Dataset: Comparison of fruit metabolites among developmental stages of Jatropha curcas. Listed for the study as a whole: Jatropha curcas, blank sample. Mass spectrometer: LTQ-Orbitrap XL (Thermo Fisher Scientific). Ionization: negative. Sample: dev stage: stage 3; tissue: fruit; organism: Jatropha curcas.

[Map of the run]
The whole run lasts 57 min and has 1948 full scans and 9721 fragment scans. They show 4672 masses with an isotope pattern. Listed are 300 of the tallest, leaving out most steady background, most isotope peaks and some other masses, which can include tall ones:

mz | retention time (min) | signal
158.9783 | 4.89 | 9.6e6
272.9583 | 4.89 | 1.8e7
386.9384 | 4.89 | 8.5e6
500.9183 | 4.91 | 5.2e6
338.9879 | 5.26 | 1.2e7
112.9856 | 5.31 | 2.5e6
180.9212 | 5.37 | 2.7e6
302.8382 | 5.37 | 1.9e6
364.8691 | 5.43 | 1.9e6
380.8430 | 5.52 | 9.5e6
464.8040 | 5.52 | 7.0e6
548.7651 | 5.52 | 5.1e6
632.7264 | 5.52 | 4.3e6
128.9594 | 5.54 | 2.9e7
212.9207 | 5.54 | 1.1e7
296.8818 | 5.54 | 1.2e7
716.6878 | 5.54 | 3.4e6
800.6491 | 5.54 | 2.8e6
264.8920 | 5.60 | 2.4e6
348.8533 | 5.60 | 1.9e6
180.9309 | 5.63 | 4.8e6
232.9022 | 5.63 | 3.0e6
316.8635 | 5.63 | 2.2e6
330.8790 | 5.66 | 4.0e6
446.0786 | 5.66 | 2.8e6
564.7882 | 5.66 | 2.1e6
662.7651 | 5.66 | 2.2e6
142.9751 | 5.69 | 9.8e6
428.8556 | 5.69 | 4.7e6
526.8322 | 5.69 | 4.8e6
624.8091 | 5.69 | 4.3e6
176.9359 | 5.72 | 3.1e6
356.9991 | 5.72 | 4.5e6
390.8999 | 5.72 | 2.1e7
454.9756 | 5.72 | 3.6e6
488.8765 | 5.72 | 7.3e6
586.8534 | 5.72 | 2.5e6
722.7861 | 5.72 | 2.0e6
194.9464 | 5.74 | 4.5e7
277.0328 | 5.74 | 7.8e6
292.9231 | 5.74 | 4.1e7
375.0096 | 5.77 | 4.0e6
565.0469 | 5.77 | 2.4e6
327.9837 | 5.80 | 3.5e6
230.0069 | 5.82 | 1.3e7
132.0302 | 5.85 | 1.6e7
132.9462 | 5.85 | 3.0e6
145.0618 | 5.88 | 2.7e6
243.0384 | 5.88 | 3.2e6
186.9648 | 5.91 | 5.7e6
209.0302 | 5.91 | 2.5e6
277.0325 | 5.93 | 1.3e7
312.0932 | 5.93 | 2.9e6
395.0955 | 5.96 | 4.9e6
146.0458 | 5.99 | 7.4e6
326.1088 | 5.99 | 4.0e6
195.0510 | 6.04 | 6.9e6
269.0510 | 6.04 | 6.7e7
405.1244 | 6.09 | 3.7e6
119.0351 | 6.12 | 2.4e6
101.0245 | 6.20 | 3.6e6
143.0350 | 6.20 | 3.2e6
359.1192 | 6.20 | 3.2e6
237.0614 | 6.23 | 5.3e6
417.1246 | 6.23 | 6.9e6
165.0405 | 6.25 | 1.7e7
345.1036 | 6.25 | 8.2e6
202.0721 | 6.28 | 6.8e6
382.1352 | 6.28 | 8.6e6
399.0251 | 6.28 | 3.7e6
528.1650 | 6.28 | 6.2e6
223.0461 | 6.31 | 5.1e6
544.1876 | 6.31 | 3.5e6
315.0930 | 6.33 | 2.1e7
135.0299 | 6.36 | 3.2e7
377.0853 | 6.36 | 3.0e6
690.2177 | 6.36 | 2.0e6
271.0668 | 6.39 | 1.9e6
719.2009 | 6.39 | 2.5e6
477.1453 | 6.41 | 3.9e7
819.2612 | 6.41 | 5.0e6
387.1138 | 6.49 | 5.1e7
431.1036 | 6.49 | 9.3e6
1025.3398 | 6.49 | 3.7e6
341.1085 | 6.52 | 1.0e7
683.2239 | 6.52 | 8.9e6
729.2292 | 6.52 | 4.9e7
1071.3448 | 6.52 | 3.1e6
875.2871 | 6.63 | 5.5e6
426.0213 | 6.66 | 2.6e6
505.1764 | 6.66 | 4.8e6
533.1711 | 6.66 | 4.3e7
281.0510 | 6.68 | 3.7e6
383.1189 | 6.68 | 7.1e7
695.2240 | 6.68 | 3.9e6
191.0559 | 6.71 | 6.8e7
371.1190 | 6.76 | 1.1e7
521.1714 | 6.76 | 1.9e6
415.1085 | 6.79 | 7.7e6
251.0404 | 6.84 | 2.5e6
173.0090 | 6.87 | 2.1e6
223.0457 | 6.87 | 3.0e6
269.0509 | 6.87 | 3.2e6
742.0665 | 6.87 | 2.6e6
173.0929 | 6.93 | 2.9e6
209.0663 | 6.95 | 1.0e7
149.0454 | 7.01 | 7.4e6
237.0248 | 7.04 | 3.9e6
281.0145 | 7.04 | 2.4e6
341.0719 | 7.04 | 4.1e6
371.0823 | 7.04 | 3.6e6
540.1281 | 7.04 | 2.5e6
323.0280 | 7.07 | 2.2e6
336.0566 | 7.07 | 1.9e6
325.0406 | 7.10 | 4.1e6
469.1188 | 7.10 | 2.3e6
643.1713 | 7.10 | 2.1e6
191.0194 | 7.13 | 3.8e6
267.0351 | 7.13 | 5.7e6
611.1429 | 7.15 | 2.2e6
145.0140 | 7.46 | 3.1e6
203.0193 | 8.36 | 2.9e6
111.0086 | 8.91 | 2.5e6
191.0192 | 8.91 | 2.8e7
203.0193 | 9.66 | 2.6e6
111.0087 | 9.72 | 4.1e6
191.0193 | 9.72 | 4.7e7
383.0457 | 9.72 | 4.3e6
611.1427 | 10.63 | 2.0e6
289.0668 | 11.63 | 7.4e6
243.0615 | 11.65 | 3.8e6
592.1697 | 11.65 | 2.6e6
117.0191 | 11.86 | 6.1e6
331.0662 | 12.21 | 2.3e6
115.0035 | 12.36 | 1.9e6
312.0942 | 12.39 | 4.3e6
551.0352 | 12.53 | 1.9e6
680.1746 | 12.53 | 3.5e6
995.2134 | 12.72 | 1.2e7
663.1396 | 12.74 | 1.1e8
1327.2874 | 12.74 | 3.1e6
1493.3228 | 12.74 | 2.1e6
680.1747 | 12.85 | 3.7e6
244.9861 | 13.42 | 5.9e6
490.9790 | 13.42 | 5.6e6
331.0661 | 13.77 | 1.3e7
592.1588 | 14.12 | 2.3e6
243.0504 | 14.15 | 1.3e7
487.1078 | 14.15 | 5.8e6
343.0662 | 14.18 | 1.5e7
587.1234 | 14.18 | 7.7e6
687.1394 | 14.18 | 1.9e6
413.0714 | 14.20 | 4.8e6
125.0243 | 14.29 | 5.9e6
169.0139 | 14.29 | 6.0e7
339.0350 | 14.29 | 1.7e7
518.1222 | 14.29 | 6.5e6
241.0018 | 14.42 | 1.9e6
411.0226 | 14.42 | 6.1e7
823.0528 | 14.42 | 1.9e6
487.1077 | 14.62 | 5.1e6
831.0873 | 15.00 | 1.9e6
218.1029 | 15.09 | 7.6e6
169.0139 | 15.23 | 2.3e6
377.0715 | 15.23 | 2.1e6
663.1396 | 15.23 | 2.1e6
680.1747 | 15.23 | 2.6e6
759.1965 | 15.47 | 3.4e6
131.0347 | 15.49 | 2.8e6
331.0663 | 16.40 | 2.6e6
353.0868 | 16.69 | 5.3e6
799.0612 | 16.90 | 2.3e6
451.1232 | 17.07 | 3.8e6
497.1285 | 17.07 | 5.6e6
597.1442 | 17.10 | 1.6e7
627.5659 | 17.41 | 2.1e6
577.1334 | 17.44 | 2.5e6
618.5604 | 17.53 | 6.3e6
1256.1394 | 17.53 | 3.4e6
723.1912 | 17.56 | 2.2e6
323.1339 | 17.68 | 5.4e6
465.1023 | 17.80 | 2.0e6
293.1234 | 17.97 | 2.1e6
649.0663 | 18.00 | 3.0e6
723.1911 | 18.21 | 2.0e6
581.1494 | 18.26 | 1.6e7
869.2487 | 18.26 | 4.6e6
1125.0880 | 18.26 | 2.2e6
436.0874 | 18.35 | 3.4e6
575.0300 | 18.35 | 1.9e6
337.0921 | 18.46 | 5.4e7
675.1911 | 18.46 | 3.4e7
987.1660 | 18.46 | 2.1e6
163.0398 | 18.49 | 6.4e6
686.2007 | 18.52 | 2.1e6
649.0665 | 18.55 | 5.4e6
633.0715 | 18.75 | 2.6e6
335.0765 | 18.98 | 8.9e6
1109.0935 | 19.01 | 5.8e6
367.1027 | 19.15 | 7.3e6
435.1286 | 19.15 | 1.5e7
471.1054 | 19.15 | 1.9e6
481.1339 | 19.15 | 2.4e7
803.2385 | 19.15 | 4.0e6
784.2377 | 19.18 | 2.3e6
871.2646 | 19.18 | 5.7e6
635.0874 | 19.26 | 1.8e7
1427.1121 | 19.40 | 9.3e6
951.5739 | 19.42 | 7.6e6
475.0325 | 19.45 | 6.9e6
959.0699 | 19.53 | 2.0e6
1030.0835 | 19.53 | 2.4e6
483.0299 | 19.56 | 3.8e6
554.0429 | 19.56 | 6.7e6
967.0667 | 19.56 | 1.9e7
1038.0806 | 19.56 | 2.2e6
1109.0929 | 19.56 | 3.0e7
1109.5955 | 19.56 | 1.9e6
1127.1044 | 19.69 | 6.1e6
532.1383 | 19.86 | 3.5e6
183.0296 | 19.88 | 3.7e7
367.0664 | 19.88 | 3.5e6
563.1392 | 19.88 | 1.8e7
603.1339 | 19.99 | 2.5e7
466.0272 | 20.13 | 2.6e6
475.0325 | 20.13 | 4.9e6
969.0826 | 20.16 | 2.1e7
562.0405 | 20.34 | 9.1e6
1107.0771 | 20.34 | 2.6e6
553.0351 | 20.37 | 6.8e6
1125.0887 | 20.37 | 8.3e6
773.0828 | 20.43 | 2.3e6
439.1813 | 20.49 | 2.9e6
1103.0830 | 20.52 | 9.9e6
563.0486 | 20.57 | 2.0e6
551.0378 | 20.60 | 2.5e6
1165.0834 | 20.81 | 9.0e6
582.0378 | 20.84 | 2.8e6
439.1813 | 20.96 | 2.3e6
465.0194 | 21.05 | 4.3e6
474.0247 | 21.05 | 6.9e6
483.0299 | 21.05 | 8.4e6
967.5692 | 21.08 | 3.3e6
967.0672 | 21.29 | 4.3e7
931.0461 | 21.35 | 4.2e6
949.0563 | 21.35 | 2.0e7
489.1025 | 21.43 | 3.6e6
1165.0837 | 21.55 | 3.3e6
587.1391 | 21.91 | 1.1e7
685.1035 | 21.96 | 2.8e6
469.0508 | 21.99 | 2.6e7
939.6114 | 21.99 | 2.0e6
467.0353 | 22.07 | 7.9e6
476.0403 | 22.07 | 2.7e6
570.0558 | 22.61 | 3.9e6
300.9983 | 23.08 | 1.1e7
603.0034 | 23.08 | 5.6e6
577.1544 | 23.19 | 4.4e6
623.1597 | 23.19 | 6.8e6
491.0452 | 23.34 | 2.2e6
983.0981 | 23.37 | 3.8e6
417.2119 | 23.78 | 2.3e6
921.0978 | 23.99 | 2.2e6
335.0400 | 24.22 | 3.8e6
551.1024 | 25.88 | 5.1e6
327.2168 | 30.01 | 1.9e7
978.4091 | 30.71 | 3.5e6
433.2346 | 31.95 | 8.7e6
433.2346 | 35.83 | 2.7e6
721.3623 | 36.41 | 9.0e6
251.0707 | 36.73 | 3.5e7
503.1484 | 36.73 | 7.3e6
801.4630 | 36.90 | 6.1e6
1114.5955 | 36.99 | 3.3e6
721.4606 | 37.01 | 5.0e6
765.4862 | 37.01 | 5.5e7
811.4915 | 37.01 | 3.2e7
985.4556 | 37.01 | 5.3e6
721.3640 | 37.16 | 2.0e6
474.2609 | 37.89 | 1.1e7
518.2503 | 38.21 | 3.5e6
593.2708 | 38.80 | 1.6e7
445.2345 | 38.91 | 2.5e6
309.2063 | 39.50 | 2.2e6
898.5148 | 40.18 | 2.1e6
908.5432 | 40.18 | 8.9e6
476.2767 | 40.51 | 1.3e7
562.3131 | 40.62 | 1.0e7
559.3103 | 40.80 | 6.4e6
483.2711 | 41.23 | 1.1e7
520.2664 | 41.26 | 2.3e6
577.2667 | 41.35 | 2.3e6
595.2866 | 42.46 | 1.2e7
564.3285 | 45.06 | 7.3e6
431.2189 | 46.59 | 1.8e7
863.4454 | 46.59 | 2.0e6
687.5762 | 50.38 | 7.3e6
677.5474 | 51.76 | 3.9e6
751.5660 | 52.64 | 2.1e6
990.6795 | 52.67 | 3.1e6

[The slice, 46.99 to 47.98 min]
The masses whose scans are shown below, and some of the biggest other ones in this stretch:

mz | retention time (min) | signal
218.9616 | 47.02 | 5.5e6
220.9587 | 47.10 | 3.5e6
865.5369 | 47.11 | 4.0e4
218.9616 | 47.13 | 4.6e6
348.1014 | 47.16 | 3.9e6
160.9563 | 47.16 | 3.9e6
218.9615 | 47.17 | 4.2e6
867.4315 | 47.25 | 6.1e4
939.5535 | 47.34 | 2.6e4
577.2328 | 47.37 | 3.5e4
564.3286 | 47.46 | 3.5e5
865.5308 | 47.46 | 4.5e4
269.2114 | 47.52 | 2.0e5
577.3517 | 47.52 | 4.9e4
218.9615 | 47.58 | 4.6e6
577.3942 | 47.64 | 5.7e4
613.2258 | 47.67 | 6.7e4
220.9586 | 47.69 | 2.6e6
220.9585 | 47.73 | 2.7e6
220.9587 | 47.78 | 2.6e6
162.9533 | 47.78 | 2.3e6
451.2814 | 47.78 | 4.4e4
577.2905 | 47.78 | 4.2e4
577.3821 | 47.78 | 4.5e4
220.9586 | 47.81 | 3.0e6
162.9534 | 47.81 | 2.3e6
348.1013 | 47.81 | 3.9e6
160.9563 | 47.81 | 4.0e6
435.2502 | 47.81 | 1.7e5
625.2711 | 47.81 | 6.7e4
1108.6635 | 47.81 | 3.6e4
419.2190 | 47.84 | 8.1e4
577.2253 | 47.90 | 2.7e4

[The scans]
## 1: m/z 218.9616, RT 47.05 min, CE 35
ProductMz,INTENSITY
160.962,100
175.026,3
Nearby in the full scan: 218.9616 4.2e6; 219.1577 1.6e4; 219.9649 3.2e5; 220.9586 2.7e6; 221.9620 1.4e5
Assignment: The ion is C8H5Cl2O3-. Some main peaks are unassigned, so the spectrum may be mixed.

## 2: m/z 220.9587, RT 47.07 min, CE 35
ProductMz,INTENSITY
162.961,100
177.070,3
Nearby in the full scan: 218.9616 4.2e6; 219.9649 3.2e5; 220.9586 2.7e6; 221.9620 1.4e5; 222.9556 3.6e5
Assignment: The ion is C8H5Cl2O3-. The selected precursor is its M+2 isotope peak.

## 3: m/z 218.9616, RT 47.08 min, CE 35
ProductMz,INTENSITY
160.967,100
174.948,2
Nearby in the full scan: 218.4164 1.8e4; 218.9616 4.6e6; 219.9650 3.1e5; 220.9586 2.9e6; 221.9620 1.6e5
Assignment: Ion formula probably C8H5Cl2O3-. Some main peaks are unassigned, so the spectrum may be mixed.

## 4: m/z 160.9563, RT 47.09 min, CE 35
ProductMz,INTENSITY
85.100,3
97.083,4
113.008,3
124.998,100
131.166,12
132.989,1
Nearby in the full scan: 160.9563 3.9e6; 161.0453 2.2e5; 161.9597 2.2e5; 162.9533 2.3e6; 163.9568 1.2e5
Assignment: Ion formula probably C6H3Cl2O-. A better scan would help confirm this. Some main peaks are unassigned, so the spectrum may be mixed.

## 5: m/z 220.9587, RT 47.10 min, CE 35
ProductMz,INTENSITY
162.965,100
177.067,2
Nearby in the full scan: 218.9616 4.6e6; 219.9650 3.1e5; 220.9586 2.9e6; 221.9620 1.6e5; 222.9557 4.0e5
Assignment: The ion is C8H5Cl2O3-. The selected precursor is its M+2 isotope peak.

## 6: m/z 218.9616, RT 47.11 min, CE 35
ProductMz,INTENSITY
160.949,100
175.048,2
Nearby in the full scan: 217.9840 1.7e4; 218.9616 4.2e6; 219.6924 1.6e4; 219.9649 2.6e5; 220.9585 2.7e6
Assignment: Tentatively 2,4-Dichlorophenoxyacetic acid, O=C(O)COc1ccc(Cl)cc1Cl (C8H6Cl2O3, [M-H]-). Some main peaks are unassigned, so the spectrum may be mixed.

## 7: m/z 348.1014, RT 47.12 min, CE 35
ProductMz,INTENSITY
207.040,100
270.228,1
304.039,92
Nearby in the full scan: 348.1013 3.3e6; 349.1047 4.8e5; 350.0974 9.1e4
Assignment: [M-H]- of C16H19N3O4S; a weak lead is Ampicillin, CC1(C)SC2C(NC(=O)C(N)c3ccccc3)C(=O)N2C1C(=O)O or something close to it. A better scan would help confirm this.
Peak formulas, by exact mass:
m/z 207.040 C9H7N2O4-
m/z 304.039 C13H10N3O4S-

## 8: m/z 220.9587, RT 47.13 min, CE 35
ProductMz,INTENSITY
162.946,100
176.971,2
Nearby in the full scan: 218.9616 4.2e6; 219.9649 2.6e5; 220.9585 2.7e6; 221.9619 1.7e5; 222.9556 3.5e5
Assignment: Ion formula probably C8H5Cl2O3-. The selected precursor is its M+2 isotope peak.

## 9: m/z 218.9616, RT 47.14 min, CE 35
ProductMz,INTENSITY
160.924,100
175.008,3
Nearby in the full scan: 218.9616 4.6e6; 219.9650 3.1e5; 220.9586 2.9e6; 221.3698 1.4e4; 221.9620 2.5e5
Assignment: The ion is C8H5Cl2O3-. A better scan would help confirm this. Some main peaks are unassigned, so the spectrum may be mixed.

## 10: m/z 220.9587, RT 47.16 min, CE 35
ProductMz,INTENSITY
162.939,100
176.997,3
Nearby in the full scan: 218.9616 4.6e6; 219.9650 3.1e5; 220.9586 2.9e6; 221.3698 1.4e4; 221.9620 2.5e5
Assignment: Ion formula probably C8H5Cl2O3-. The selected precursor is its M+2 isotope peak.

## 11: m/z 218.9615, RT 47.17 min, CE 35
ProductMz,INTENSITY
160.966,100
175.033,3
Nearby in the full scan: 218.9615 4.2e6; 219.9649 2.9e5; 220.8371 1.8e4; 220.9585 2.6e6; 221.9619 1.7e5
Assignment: Ion formula probably C8H5Cl2O3-. Some main peaks are unassigned, so the spectrum may be mixed.

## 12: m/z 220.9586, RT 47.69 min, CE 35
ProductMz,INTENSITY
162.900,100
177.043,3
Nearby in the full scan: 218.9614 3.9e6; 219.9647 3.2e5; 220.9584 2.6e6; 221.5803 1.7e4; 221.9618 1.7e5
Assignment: Ion formula probably C8H5Cl2O3-. The selected precursor is its M+2 isotope peak.

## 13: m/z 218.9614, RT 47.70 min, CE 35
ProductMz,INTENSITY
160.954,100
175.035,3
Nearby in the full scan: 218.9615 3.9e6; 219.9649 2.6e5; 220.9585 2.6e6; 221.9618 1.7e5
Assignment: Ion formula probably C8H5Cl2O3-. Some main peaks are unassigned, so the spectrum may be mixed.

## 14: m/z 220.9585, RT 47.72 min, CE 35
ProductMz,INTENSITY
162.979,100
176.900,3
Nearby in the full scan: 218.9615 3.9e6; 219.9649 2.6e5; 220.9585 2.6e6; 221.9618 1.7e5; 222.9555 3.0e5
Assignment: Ion formula probably C8H5Cl2O3-. The selected precursor is its M+2 isotope peak.

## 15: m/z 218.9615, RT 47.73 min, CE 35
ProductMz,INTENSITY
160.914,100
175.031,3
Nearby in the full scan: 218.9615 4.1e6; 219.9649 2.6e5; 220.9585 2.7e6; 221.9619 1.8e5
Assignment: Ion formula probably C8H5Cl2O3-. A better scan would help confirm this. Some main peaks are unassigned, so the spectrum may be mixed.

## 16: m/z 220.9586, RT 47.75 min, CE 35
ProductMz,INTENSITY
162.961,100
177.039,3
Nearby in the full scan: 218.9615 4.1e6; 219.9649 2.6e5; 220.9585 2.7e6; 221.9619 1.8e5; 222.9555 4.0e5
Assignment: The ion is C8H5Cl2O3-. The selected precursor is its M+2 isotope peak.

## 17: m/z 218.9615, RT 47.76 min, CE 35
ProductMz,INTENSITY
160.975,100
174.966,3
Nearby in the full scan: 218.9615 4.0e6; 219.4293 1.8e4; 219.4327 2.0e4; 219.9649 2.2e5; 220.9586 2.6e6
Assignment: Ion formula probably C8H5Cl2O3-. A better scan would help confirm this. Some main peaks are unassigned, so the spectrum may be mixed.

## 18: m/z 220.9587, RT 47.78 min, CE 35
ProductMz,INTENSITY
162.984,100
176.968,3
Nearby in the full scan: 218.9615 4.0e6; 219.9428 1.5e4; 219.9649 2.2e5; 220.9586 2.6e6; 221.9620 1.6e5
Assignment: Ion formula probably C8H5Cl2O3-. The selected precursor is its M+2 isotope peak.

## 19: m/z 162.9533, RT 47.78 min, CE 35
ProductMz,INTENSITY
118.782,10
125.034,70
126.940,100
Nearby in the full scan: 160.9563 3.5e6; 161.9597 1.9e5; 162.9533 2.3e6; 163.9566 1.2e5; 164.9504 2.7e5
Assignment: Likely inorganic or metal-containing ion. A better scan would help confirm this.

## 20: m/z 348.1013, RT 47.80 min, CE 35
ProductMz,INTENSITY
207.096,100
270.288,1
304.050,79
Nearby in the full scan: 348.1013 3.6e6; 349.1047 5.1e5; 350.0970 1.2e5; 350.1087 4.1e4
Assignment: [M-H]- of C16H19N3O4S; a weak lead is Ampicillin, CC1(C)SC2C(NC(=O)C(N)c3ccccc3)C(=O)N2C1C(=O)O or something close to it. A better scan would help confirm this.
Peak formulas, by exact mass:
m/z 207.096 C11H15N2S-

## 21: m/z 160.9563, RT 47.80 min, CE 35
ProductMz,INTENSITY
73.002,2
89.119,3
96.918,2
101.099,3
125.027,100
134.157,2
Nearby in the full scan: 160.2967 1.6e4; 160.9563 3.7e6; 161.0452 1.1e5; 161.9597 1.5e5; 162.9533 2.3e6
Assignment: Ion formula probably C6H3Cl2O-. May be an in-source fragment. Some main peaks are unassigned, so the spectrum may be mixed.

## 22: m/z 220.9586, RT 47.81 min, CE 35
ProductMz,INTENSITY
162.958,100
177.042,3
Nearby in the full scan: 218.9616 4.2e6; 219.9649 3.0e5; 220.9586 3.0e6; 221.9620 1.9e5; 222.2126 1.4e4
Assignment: The ion is C8H5Cl2O3-. The selected precursor is its M+2 isotope peak.

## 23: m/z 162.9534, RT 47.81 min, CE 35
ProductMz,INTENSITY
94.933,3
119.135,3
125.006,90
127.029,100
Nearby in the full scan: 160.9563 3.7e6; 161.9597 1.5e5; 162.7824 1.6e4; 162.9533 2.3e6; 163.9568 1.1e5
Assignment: Likely inorganic or metal-containing ion. A better scan would help confirm this.

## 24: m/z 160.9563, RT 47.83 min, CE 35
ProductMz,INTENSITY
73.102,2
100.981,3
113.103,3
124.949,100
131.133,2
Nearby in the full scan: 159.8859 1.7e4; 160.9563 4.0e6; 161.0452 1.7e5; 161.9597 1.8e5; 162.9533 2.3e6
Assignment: Ion formula probably C6H3Cl2O-. May be an in-source fragment. Some main peaks are unassigned, so the spectrum may be mixed.

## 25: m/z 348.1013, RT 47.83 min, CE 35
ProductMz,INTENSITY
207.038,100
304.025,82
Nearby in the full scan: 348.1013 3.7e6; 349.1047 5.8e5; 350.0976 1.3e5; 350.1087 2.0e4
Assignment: Ion formula probably C16H18N3O4S-. A better scan would help confirm this. Some main peaks are unassigned, so the spectrum may be mixed.

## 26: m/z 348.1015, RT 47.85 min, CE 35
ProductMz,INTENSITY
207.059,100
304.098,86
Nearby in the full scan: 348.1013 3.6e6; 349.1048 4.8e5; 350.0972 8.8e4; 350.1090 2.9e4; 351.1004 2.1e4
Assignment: [M-H]- of C16H19N3O4S; a weak lead is Ampicillin, CC1(C)SC2C(NC(=O)C(N)c3ccccc3)C(=O)N2C1C(=O)O or something close to it. A better scan would help confirm this.
Peak formulas, by exact mass:
m/z 207.059 C10H11N2OS-

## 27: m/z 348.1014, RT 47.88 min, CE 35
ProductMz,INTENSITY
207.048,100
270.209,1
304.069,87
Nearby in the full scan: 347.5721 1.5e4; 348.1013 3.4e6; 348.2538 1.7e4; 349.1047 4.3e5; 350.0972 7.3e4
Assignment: [M-H]- of C16H19N3O4S; a weak lead is Ampicillin, CC1(C)SC2C(NC(=O)C(N)c3ccccc3)C(=O)N2C1C(=O)O or something close to it. A better scan would help confirm this.
Peak formulas, by exact mass:
m/z 207.048 C11H11O2S-

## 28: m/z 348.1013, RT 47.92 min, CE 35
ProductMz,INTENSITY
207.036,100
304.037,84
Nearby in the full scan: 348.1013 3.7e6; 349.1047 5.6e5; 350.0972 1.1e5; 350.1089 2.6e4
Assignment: [M-H]- of C16H19N3O4S; a weak lead is Ampicillin, CC1(C)SC2C(NC(=O)C(N)c3ccccc3)C(=O)N2C1C(=O)O or something close to it. A better scan would help confirm this.
Peak formulas, by exact mass:
m/z 304.037 C13H10N3O4S-

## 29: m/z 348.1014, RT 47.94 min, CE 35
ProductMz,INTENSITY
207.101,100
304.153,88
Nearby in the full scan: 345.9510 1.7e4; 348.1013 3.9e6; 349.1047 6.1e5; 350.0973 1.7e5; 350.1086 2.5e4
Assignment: [M-H]- of C16H19N3O4S; a weak lead is Ampicillin, CC1(C)SC2C(NC(=O)C(N)c3ccccc3)C(=O)N2C1C(=O)O or something close to it. A better scan would help confirm this.

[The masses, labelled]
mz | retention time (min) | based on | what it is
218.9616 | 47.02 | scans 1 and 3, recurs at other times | probably C8H5Cl2O3- (the spectrum may be mixed) (perhaps background, or a peak's tail)
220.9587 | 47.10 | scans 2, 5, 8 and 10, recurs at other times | perhaps an isotope peak of C8H5Cl2O3- (perhaps background, or a peak's tail)
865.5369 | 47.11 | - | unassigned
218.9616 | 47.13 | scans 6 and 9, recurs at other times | tentatively 2,4-Dichlorophenoxyacetic acid, C8H6Cl2O3 [M-H]- (the spectrum may be mixed) (perhaps background, or a peak's tail)
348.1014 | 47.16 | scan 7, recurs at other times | tentatively Ampicillin or an isomer, C16H19N3O4S [M-H]- (perhaps background, or a peak's tail)
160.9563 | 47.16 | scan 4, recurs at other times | tentatively C6H3Cl2O- (the spectrum may be mixed) (perhaps background, or a peak's tail)
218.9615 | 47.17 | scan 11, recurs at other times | tentatively C8H5Cl2O3- (the spectrum may be mixed) (perhaps background, or a peak's tail)
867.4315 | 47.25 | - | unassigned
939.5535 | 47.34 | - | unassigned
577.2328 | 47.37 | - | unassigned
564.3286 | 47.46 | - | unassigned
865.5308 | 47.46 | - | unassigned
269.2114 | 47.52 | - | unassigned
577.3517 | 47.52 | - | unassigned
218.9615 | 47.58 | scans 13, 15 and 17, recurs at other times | tentatively C8H5Cl2O3- (the spectrum may be mixed) (perhaps background, or a peak's tail)
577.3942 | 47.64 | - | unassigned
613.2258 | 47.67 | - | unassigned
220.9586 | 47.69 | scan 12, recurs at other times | perhaps an isotope peak of C8H5Cl2O3- (perhaps background, or a peak's tail)
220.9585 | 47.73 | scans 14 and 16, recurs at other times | perhaps an isotope peak of C8H5Cl2O3- (perhaps background, or a peak's tail)
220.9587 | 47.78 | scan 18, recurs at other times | perhaps an isotope peak of C8H5Cl2O3- (perhaps background, or a peak's tail)
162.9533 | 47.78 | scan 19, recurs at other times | probably an inorganic or metal-containing ion (perhaps background, or a peak's tail)
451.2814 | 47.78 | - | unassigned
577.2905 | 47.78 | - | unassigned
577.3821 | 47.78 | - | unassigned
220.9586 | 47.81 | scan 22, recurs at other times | perhaps an isotope peak of C8H5Cl2O3- (perhaps background, or a peak's tail)
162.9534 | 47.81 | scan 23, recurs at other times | probably an inorganic or metal-containing ion (perhaps background, or a peak's tail)
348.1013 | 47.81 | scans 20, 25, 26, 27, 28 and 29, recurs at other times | tentatively Ampicillin or an isomer, C16H19N3O4S [M-H]- (perhaps background, or a peak's tail)
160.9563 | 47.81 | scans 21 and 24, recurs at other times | tentatively C6H3Cl2O- (the spectrum may be mixed) (perhaps background, or a peak's tail)
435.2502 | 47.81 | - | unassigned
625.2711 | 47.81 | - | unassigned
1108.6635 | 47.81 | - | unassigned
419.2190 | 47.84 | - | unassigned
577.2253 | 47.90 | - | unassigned